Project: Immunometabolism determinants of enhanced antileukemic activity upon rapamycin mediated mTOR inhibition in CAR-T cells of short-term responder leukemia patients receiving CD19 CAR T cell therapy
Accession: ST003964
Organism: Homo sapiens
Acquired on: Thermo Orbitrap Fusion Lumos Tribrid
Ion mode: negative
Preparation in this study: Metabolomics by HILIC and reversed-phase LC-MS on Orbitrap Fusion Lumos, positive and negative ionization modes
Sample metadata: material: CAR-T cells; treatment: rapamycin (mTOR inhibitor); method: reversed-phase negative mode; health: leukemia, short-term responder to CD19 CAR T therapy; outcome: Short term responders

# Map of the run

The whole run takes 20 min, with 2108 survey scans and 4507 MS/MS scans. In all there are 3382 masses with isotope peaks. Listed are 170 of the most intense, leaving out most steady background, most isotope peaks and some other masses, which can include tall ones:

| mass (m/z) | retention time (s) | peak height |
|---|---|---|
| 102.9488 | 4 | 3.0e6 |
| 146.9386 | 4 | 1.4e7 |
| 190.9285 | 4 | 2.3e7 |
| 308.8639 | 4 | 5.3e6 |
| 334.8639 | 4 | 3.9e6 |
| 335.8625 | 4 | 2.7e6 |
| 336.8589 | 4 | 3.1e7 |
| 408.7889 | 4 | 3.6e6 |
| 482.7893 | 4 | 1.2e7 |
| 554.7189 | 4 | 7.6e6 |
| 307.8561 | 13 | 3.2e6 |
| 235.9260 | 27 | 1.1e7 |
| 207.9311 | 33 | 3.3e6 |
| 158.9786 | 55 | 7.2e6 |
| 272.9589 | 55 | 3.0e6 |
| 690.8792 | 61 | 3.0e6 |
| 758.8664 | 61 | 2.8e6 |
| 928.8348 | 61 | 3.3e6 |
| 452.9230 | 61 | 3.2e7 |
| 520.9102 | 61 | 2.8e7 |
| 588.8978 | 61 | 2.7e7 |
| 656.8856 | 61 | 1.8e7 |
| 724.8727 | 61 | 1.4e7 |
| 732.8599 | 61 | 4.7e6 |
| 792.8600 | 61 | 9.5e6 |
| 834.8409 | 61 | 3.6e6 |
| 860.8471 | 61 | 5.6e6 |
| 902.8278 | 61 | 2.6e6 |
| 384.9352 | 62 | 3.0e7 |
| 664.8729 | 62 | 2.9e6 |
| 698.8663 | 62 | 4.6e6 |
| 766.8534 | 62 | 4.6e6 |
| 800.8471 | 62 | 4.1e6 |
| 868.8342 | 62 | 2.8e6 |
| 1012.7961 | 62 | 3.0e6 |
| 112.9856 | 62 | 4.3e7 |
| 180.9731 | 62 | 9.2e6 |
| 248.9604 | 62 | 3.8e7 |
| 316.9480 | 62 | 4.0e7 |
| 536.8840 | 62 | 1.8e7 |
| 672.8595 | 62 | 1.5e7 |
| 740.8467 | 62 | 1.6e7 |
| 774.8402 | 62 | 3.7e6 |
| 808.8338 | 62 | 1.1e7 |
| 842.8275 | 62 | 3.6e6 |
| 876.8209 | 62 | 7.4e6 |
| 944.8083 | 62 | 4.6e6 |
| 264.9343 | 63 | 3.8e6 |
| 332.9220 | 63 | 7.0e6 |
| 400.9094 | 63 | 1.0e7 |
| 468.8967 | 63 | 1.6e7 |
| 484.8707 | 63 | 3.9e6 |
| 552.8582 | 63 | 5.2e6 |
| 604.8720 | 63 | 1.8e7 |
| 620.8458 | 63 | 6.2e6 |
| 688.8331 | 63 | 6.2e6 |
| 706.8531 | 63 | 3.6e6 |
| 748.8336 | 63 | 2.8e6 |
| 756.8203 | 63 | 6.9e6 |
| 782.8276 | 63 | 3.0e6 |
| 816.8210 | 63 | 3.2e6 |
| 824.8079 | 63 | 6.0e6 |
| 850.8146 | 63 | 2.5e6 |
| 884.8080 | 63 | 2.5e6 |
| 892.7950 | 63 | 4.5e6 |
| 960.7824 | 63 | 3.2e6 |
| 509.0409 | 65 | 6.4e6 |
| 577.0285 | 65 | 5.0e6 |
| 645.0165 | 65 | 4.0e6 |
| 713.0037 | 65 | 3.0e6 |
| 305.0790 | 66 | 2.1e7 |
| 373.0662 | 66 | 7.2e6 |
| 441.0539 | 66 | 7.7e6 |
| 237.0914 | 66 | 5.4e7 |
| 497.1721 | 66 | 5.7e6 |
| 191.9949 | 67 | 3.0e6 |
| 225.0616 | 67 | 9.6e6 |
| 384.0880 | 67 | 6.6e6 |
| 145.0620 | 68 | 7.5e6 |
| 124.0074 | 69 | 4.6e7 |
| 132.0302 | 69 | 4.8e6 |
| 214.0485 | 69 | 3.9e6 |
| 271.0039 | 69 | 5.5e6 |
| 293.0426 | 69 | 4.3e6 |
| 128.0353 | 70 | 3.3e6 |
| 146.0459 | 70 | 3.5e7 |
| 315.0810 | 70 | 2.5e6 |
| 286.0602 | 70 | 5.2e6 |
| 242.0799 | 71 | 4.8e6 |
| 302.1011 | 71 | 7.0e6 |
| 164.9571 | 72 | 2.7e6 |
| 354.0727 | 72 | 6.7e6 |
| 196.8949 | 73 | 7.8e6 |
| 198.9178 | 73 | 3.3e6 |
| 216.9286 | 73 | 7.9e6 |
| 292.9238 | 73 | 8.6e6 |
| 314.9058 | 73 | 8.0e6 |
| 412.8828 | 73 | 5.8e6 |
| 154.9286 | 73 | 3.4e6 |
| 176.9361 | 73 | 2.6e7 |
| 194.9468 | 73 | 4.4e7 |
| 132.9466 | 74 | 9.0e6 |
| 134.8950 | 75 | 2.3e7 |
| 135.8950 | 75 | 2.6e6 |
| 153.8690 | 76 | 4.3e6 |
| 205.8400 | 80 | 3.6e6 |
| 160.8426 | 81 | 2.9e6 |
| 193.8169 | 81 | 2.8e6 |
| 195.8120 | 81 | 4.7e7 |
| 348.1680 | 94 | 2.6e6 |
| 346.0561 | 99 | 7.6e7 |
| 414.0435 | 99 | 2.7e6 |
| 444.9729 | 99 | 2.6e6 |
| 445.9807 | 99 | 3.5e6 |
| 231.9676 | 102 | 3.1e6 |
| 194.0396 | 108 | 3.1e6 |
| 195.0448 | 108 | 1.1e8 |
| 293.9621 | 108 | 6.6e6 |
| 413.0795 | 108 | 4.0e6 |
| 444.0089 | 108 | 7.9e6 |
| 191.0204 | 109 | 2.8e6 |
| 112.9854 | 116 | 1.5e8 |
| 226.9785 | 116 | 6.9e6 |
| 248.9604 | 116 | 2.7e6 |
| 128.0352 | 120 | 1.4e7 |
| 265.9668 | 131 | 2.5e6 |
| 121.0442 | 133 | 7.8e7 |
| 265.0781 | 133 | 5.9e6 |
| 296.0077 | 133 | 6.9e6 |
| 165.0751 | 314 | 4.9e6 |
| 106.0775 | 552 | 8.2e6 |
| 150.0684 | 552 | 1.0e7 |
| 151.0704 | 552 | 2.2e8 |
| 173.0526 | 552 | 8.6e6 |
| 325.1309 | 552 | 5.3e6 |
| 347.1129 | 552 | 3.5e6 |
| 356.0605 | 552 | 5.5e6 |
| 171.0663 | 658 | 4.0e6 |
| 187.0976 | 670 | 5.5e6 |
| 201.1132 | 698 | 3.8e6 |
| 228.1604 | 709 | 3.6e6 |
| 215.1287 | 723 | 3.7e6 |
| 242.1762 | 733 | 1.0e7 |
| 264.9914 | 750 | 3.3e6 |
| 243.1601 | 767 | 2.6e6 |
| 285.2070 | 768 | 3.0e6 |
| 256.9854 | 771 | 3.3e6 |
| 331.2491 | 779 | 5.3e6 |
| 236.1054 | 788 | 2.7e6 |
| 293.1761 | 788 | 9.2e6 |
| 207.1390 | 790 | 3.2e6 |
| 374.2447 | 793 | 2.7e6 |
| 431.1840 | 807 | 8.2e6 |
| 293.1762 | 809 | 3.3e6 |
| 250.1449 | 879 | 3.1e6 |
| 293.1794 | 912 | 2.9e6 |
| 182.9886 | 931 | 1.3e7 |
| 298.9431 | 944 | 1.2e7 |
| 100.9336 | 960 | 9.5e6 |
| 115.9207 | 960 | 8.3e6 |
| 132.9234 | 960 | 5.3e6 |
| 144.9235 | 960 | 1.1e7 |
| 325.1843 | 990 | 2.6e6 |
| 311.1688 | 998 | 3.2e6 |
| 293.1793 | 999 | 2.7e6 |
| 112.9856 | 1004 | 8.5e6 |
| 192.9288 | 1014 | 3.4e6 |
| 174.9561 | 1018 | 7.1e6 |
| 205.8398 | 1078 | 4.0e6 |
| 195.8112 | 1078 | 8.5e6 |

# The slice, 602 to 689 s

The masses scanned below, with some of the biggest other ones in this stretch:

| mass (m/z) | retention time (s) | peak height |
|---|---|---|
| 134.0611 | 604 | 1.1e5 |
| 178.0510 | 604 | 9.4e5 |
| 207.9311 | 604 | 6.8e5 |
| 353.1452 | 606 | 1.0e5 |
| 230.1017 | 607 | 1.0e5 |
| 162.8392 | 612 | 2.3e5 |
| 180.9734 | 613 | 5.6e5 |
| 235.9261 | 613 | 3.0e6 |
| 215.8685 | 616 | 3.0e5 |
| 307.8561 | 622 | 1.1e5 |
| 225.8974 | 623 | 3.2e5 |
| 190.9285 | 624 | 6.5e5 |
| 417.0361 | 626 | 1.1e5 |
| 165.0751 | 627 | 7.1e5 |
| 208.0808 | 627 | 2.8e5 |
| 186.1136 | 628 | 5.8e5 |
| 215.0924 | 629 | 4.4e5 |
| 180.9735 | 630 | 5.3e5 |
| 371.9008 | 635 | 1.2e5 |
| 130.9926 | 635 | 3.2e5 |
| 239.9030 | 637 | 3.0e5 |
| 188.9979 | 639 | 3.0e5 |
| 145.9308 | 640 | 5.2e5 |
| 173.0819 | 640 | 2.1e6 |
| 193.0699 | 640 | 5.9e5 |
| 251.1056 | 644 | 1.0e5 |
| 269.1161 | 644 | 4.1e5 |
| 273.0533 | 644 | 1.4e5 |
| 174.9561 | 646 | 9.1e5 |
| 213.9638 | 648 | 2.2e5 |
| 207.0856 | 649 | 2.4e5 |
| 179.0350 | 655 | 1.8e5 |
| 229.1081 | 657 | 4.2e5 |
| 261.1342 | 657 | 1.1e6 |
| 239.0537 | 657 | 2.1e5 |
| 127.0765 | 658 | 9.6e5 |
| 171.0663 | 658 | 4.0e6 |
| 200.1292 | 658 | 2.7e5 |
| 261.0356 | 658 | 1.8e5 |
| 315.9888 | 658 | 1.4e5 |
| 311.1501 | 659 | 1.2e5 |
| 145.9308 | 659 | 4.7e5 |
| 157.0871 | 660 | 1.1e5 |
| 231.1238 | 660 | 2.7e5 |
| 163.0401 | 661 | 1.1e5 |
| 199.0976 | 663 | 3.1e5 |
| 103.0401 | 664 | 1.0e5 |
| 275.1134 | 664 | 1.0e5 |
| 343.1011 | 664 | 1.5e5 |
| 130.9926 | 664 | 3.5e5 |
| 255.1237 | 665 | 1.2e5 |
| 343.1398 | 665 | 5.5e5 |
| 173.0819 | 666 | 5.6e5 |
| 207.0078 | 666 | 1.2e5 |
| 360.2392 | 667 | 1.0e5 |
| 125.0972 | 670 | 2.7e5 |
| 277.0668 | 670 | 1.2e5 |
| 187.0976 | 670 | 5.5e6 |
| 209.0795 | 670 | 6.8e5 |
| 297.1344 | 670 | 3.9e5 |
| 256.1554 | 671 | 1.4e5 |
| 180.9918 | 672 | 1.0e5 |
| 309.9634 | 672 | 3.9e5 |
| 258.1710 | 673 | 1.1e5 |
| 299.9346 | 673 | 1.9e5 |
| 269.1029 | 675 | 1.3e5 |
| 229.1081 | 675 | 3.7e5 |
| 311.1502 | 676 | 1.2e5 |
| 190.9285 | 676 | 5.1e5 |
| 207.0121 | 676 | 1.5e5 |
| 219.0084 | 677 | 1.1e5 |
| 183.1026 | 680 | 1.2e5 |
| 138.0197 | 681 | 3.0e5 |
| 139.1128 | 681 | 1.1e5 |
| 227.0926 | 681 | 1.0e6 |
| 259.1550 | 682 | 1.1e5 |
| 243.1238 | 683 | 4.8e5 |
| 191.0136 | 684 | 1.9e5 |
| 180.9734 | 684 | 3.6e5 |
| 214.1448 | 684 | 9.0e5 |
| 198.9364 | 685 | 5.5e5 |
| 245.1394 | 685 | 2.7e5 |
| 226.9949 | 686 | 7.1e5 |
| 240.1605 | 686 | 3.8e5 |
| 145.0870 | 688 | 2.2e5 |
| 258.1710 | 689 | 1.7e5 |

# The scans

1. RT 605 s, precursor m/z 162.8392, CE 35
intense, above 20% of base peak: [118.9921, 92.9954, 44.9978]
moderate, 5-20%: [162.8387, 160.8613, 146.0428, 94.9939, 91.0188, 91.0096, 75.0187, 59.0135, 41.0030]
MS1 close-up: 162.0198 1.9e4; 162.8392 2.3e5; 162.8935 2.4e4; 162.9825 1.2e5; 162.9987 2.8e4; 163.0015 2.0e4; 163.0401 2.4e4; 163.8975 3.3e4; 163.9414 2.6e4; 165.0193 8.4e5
No confident formula. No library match. The spectrum may be mixed.

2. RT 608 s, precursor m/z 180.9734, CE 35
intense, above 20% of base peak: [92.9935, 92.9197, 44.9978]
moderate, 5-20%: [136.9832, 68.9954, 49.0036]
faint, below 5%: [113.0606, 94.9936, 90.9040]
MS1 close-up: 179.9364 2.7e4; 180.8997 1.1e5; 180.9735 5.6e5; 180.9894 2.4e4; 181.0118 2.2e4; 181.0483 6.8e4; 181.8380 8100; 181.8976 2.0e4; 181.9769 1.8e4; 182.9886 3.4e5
Ion formula probably C3HF3NaO4-. Another ion of the same compound would help confirm this. Estimated probability 0.62.
Peak assignments:
44.9978 CHO2-
68.9954 CF3-
136.9832 C2HF3NaO2-

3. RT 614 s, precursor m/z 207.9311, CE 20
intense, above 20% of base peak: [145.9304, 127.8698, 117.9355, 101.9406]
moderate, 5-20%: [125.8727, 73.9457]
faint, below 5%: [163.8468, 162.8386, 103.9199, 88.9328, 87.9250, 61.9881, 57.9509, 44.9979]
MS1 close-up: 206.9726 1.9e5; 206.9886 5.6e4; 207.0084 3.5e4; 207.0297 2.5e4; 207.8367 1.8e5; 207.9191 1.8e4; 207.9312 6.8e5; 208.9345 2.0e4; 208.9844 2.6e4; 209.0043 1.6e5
Likely inorganic or metal-containing ion. Estimated probability 0.80.

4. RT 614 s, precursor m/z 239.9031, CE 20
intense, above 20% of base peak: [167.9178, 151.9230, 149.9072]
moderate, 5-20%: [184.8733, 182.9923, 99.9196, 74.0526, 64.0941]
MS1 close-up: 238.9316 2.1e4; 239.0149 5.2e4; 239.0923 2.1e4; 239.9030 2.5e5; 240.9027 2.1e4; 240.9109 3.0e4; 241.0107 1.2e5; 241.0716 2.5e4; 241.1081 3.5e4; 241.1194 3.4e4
Reads as iron adduct ion (FeC3H4O7S-). Estimated probability 0.71.

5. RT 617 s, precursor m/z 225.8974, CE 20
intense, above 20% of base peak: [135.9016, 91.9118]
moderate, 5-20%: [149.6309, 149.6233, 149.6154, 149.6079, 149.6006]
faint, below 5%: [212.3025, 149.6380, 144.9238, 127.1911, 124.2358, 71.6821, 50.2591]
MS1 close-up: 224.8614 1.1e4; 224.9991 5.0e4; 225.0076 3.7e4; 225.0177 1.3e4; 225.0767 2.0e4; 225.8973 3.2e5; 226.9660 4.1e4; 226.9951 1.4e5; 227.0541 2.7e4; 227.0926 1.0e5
Likely inorganic or metal-containing ion. This scan alone may not settle the call. Estimated probability 0.78.

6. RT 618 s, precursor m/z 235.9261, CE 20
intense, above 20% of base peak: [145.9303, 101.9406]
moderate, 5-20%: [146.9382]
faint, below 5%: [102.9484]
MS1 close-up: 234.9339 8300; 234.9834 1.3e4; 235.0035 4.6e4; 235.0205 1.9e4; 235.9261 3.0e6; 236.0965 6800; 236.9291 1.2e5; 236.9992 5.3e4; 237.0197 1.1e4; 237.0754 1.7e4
Likely inorganic or metal-containing ion. Estimated probability 0.80.

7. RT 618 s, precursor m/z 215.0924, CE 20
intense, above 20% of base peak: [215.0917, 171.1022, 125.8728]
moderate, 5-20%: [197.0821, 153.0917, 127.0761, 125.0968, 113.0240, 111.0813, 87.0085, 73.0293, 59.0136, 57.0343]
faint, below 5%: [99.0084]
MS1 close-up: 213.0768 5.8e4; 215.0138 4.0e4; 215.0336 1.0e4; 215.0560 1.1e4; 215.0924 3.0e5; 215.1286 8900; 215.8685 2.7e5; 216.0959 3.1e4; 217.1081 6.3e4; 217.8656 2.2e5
Ion formula probably C10H15O5-.

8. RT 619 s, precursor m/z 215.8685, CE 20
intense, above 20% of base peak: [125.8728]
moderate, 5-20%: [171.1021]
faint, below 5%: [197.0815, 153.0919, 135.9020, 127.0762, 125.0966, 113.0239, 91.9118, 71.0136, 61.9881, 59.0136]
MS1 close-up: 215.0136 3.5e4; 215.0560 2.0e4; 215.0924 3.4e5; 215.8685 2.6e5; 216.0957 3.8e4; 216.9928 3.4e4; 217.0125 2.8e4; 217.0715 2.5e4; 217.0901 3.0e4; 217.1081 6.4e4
Likely inorganic or metal-containing ion. This scan alone may not settle the call. Estimated probability 0.78.

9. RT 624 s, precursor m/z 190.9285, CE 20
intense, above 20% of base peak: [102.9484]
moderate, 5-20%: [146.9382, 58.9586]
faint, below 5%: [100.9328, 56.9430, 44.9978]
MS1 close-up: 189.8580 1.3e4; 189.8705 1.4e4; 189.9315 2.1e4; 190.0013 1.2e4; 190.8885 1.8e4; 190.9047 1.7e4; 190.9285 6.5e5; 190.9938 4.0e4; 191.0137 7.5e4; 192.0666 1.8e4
Likely inorganic or metal-containing ion. Estimated probability 0.80.

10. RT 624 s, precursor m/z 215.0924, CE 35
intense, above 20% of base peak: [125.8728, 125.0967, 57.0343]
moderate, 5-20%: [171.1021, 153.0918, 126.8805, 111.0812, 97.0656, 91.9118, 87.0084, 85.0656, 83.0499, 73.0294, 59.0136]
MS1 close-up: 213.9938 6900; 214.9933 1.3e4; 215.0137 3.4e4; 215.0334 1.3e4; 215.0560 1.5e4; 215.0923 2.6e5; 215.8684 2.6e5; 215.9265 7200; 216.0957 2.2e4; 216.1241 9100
Ion formula probably C10H15O5-. Some main peaks are unassigned, so the spectrum may be mixed.

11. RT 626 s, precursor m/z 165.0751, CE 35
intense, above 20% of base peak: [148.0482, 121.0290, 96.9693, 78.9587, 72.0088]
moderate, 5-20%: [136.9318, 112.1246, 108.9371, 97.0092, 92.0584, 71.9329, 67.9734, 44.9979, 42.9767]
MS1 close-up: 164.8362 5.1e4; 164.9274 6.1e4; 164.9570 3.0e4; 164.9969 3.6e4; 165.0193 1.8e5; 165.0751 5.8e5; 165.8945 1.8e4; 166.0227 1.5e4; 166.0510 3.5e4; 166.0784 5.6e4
Precursor loses NH3 to 148.0482. No confident formula. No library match.

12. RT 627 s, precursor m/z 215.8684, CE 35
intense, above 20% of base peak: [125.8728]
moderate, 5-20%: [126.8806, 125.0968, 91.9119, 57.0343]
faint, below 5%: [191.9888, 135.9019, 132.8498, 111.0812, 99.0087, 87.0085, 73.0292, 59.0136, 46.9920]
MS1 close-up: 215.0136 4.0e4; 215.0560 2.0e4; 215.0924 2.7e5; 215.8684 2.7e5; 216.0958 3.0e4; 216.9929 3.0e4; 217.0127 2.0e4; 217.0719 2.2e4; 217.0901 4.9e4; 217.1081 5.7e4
Likely inorganic or metal-containing ion. Estimated probability 0.80.

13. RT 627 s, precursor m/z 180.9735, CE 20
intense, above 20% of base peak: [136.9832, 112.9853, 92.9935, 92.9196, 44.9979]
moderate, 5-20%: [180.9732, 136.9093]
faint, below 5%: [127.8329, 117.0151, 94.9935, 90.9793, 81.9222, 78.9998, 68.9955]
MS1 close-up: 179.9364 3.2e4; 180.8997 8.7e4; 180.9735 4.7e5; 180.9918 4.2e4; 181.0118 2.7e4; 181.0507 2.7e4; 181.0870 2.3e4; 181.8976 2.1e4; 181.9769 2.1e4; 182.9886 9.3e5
Likely formula C2HF3O2 ([M-H+HCOONa]-, ion C3HF3NaO4-). Another ion of the same compound would help confirm this. Estimated probability 0.85.
Peak assignments:
44.9979 CHO2-
68.9955 CF3-
112.9853 C2F3O2-
136.9832 C2HF3NaO2-
180.9732 C3HF3NaO4- precursor

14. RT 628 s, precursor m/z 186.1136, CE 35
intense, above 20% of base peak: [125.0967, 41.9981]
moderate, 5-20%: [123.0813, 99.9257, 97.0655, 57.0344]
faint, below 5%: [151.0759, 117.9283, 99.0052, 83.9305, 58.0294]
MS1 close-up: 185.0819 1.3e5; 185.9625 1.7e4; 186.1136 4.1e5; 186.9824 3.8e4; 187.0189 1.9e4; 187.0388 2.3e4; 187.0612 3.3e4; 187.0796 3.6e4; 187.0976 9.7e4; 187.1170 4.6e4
[M-H]- of C9H17NO3; best candidate, uncertain: 9-amino-9-oxononanoic acid, NC(=O)CCCCCCCC(=O)O. Estimated probability 0.56.
Structure candidates for C9H17NO3 [M-H]-, most likely first:
9-amino-9-oxononanoic acid, NC(=O)CCCCCCCC(=O)O: 0.56
not listed: 0.44
Peak assignments:
41.9981 CNO-
57.0344 C3H5O-
97.0655 C6H9O-
123.0813 C8H11O-
125.0967 C8H13O-

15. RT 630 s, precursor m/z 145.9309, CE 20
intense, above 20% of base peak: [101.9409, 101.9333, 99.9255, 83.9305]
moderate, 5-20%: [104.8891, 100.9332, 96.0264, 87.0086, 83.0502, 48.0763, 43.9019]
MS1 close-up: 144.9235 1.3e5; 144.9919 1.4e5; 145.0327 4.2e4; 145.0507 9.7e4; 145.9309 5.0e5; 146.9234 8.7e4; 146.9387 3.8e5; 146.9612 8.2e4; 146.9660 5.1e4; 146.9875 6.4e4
Likely inorganic or metal-containing ion. Estimated probability 0.80.

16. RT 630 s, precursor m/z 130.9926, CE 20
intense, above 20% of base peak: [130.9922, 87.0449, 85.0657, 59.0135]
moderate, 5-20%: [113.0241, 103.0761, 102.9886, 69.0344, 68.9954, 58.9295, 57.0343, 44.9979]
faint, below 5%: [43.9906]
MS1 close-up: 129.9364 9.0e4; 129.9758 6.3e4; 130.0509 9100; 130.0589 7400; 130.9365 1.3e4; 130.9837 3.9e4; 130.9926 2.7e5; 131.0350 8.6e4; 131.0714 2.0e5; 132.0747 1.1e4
No confident formula. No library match. The spectrum may be mixed.

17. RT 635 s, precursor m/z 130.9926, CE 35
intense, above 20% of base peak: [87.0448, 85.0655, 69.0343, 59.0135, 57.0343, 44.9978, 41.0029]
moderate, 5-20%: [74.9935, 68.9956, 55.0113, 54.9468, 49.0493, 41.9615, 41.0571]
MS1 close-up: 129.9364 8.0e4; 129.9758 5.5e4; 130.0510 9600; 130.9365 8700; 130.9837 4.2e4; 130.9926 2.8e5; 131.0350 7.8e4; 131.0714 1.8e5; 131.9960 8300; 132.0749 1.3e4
No confident formula. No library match. The spectrum may be mixed.

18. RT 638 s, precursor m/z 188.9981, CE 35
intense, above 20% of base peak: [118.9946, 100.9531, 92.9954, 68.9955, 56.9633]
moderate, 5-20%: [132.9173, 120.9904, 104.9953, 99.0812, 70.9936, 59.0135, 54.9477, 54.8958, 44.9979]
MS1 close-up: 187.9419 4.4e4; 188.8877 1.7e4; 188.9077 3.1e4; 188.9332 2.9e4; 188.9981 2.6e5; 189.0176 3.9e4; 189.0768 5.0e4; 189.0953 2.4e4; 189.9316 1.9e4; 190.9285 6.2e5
Ion formula probably C5H2F5O2-. Estimated probability 0.51.
Peak assignments:
44.9979 CHO2-
68.9955 CF3-
70.9936 C3FO-
92.9954 C3F3-
104.9953 C4F3-
118.9946 C4HF2O2-

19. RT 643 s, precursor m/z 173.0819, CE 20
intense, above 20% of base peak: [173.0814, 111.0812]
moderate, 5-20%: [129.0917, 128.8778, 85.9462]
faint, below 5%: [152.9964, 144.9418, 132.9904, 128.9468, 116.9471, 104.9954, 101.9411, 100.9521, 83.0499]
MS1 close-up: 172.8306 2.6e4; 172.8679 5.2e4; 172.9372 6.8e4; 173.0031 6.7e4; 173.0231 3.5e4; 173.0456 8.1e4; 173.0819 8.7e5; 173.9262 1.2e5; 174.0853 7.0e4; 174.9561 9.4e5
Likely formula C8H14O4 ([M-H]-, ion C8H13O4-). This scan alone may not settle the call. Estimated probability 0.92.
Peak assignments:
83.0499 C5H7O-
111.0812 C7H11O-
129.0917 C7H13O2-
173.0814 C8H13O4- precursor

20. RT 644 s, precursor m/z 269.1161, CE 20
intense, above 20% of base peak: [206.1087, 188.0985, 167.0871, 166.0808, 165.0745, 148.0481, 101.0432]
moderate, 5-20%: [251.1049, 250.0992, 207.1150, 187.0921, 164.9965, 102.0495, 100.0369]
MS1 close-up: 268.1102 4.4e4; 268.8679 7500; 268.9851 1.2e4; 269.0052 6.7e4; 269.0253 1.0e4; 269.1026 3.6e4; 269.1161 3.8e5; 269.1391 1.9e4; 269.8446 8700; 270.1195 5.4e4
Precursor loses H2O to 251.1049. No confident formula. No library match.

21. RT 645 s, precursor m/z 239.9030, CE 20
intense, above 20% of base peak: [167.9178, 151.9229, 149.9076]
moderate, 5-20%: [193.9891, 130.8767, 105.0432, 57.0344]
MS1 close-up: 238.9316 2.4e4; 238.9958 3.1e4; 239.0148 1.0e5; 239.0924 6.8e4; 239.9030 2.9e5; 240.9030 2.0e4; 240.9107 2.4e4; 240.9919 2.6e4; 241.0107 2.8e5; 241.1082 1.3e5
Reads as iron adduct ion (FeC3H4O7S-). Estimated probability 0.71.

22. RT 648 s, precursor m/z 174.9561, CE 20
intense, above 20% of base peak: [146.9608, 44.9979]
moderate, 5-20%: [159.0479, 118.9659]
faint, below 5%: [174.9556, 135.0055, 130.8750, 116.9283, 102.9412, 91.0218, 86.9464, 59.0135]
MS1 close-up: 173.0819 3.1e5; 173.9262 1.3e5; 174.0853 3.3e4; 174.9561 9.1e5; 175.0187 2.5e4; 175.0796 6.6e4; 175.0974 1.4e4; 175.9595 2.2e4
Likely inorganic or metal-containing ion. Estimated probability 0.80.

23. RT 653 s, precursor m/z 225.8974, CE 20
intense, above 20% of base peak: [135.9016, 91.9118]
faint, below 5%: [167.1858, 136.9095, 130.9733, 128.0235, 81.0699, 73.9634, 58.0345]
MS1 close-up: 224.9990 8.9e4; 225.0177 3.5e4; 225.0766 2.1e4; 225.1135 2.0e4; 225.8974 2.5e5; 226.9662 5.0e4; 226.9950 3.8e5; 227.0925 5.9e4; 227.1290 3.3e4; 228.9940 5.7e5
Likely inorganic or metal-containing ion. Estimated probability 0.80.

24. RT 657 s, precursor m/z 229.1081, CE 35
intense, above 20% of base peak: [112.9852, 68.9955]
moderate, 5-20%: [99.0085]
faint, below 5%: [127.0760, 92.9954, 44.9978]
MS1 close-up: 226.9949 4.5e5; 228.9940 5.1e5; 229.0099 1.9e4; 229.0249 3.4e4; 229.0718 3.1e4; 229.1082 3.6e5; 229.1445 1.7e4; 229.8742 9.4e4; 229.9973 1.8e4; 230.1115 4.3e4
Ion formula probably C11H17O5-. Some main peaks are unassigned, so the spectrum may be mixed. The spectrum may be mixed.

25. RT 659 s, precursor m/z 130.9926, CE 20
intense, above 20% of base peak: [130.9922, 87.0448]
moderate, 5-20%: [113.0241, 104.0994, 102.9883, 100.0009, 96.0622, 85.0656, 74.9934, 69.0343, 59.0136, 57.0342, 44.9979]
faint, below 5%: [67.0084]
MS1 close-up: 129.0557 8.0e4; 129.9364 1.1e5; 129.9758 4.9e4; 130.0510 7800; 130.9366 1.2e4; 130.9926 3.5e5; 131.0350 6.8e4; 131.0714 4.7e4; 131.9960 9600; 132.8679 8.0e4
No confident formula. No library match.

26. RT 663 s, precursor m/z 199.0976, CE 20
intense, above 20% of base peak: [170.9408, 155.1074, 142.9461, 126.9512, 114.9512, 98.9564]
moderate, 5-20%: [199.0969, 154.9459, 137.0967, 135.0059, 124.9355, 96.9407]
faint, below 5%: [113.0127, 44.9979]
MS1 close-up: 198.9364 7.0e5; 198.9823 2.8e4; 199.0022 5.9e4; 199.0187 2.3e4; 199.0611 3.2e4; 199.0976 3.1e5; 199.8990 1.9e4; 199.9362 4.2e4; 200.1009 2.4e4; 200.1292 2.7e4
Ion formula probably C10H15O4-. Some main peaks are unassigned, so the spectrum may be mixed. The spectrum may be mixed.

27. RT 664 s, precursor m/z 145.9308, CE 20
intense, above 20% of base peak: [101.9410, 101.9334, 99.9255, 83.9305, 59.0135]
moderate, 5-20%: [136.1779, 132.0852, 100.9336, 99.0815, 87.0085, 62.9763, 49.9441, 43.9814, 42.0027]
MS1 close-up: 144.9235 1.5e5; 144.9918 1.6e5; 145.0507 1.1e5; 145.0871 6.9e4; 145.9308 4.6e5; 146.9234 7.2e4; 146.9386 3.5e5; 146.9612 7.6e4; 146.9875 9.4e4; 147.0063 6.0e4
Likely inorganic or metal-containing ion. Estimated probability 0.80.

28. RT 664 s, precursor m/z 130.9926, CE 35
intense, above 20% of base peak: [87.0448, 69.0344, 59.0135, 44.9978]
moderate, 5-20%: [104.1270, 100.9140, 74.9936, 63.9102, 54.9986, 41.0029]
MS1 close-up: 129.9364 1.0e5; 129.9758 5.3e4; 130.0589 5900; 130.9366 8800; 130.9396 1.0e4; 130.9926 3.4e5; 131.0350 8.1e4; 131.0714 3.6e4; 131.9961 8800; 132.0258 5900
No confident formula. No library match.

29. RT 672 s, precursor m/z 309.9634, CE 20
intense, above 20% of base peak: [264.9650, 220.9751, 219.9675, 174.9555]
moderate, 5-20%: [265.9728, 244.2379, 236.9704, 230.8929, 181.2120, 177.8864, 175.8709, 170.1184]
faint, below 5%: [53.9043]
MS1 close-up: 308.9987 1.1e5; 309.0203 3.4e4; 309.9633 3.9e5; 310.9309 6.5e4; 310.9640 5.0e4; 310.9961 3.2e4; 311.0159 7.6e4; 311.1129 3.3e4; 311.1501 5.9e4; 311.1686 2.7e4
Likely inorganic or metal-containing ion. Estimated probability 0.80.

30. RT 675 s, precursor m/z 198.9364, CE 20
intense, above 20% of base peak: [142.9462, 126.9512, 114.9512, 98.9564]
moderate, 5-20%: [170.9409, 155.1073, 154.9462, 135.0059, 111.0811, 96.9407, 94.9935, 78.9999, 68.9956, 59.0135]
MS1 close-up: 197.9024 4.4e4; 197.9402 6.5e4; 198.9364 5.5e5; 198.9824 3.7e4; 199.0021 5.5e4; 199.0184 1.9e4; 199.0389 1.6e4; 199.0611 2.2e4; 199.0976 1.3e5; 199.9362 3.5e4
Likely inorganic or metal-containing ion. Estimated probability 0.80.

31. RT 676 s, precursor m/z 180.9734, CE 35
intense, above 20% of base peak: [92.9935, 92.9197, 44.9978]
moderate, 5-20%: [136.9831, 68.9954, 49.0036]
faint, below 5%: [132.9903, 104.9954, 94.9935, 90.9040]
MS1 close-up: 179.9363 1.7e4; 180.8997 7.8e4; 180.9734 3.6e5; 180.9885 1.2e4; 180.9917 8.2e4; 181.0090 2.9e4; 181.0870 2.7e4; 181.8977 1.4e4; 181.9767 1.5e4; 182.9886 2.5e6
Likely inorganic or metal-containing ion. This scan alone may not settle the call. Estimated probability 0.78.

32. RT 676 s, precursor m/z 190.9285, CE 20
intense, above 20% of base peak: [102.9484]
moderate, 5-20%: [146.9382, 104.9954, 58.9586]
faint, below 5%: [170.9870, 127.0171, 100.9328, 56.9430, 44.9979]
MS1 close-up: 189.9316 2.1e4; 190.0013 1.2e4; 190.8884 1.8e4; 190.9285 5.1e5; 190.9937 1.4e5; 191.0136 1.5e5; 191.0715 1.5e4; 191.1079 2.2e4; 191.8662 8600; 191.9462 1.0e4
Likely inorganic or metal-containing ion. Estimated probability 0.80.

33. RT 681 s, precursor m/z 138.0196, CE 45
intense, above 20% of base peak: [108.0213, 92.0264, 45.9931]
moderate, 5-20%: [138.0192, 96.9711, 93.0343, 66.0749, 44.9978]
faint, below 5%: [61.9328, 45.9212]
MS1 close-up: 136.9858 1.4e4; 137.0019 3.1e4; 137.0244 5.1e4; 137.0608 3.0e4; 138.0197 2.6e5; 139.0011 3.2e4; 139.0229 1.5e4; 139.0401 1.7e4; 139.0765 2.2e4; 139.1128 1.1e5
[M-H]- of C6H5NO3; best candidate, uncertain: 4-Nitrophenol, O=[N+]([O-])c1ccc(O)cc1.

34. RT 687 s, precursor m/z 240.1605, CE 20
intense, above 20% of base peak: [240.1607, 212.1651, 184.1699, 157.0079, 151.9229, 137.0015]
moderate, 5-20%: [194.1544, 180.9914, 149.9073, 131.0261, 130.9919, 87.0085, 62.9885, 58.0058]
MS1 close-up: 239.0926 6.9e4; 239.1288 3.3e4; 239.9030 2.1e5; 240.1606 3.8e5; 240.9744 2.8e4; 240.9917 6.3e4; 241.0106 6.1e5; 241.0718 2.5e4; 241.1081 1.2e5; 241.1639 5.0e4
Ion formula probably C13H22NO3-.

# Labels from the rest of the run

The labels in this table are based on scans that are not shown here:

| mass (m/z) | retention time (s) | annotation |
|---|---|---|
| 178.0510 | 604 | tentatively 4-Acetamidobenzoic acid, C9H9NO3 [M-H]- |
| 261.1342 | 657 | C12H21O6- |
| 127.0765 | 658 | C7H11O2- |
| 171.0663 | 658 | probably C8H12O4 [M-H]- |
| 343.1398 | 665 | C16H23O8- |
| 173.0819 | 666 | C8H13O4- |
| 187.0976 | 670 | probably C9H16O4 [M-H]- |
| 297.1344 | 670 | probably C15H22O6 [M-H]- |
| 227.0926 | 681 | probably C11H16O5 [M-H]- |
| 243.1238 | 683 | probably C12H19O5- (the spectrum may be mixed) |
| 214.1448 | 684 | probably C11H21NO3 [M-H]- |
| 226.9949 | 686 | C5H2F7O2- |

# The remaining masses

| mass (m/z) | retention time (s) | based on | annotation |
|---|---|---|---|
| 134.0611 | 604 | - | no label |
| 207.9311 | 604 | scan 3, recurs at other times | probably an inorganic or metal-containing ion (perhaps background, or a peak's tail) |
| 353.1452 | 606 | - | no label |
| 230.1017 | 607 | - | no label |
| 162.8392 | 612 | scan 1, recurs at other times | no label (perhaps background, or a peak's tail) |
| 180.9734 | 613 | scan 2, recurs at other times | tentatively C3HF3NaO4- (perhaps background, or a peak's tail) |
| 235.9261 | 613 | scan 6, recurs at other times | probably an inorganic or metal-containing ion (perhaps background, or a peak's tail) |
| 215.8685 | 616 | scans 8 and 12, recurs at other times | probably an inorganic or metal-containing ion (perhaps background, or a peak's tail) |
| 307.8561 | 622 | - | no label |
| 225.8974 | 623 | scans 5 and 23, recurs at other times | probably an inorganic or metal-containing ion (perhaps background, or a peak's tail) |
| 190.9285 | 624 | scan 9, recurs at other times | probably an inorganic or metal-containing ion (perhaps background, or a peak's tail) |
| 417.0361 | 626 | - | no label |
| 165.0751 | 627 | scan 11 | no label |
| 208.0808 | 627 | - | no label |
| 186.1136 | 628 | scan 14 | tentatively 9-amino-9-oxononanoic acid, C9H17NO3 [M-H]- |
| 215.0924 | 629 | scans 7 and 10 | tentatively C10H15O5- |
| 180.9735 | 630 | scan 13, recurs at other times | probably C2HF3O2 [M-H+HCOONa]- (perhaps background, or a peak's tail) |
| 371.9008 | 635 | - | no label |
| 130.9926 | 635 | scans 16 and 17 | no label |
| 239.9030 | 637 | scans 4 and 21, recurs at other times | probably an iron adduct ion (perhaps background, or a peak's tail) |
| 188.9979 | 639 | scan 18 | tentatively C5H2F5O2- |
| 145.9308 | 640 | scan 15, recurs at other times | probably an inorganic or metal-containing ion (perhaps background, or a peak's tail) |
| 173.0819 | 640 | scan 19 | probably C8H14O4 [M-H]- |
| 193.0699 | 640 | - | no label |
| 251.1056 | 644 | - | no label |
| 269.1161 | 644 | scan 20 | no label |
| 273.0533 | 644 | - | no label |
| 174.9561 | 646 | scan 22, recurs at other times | probably an inorganic or metal-containing ion (perhaps background, or a peak's tail) |
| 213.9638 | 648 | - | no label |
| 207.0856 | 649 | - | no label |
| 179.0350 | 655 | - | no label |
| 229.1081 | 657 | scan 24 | tentatively C11H17O5- (the spectrum may be mixed) |
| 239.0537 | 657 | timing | probably [M-H+HCOONa]- of the molecule that gives 171.0663 (C8H12O4) |
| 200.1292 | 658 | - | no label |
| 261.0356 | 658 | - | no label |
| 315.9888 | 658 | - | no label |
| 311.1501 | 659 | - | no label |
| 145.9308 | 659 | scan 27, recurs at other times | probably an inorganic or metal-containing ion (perhaps background, or a peak's tail) |
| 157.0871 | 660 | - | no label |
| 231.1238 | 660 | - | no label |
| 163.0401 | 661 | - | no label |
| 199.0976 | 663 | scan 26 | tentatively C10H15O4- (the spectrum may be mixed) |
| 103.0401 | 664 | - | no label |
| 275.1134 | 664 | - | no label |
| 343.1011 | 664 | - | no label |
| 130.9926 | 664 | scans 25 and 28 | no label |
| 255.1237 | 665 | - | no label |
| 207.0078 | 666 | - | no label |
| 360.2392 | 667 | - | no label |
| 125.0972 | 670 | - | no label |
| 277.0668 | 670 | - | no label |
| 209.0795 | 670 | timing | probably [M+Na-2H]- of the molecule that gives 187.0976 (C9H16O4) |
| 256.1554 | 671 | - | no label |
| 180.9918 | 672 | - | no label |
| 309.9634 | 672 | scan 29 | probably an inorganic or metal-containing ion |
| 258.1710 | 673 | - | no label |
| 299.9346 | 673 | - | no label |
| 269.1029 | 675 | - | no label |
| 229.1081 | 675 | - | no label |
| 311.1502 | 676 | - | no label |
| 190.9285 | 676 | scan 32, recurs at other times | probably an inorganic or metal-containing ion (perhaps background, or a peak's tail) |
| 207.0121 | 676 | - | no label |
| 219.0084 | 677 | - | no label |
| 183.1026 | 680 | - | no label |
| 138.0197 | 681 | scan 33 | tentatively 4-Nitrophenol, C6H5NO3 [M-H]-, usually a lab contaminant |
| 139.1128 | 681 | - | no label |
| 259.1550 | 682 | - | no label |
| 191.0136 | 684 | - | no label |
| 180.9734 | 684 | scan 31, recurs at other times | probably an inorganic or metal-containing ion (perhaps background, or a peak's tail) |
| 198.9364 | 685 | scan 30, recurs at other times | probably an inorganic or metal-containing ion (perhaps background, or a peak's tail) |
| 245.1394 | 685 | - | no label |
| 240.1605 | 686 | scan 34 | tentatively C13H22NO3- |
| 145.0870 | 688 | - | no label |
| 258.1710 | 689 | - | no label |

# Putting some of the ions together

- At 658 s, 2 masses probably come from one molecule, C8H12O4: 171.0663 [M-H]- and 239.0537 [M-H+HCOONa]-.
- At 670 s, 2 masses probably come from one molecule, C9H16O4: 187.0976 [M-H]- and 209.0795 [M+Na-2H]-.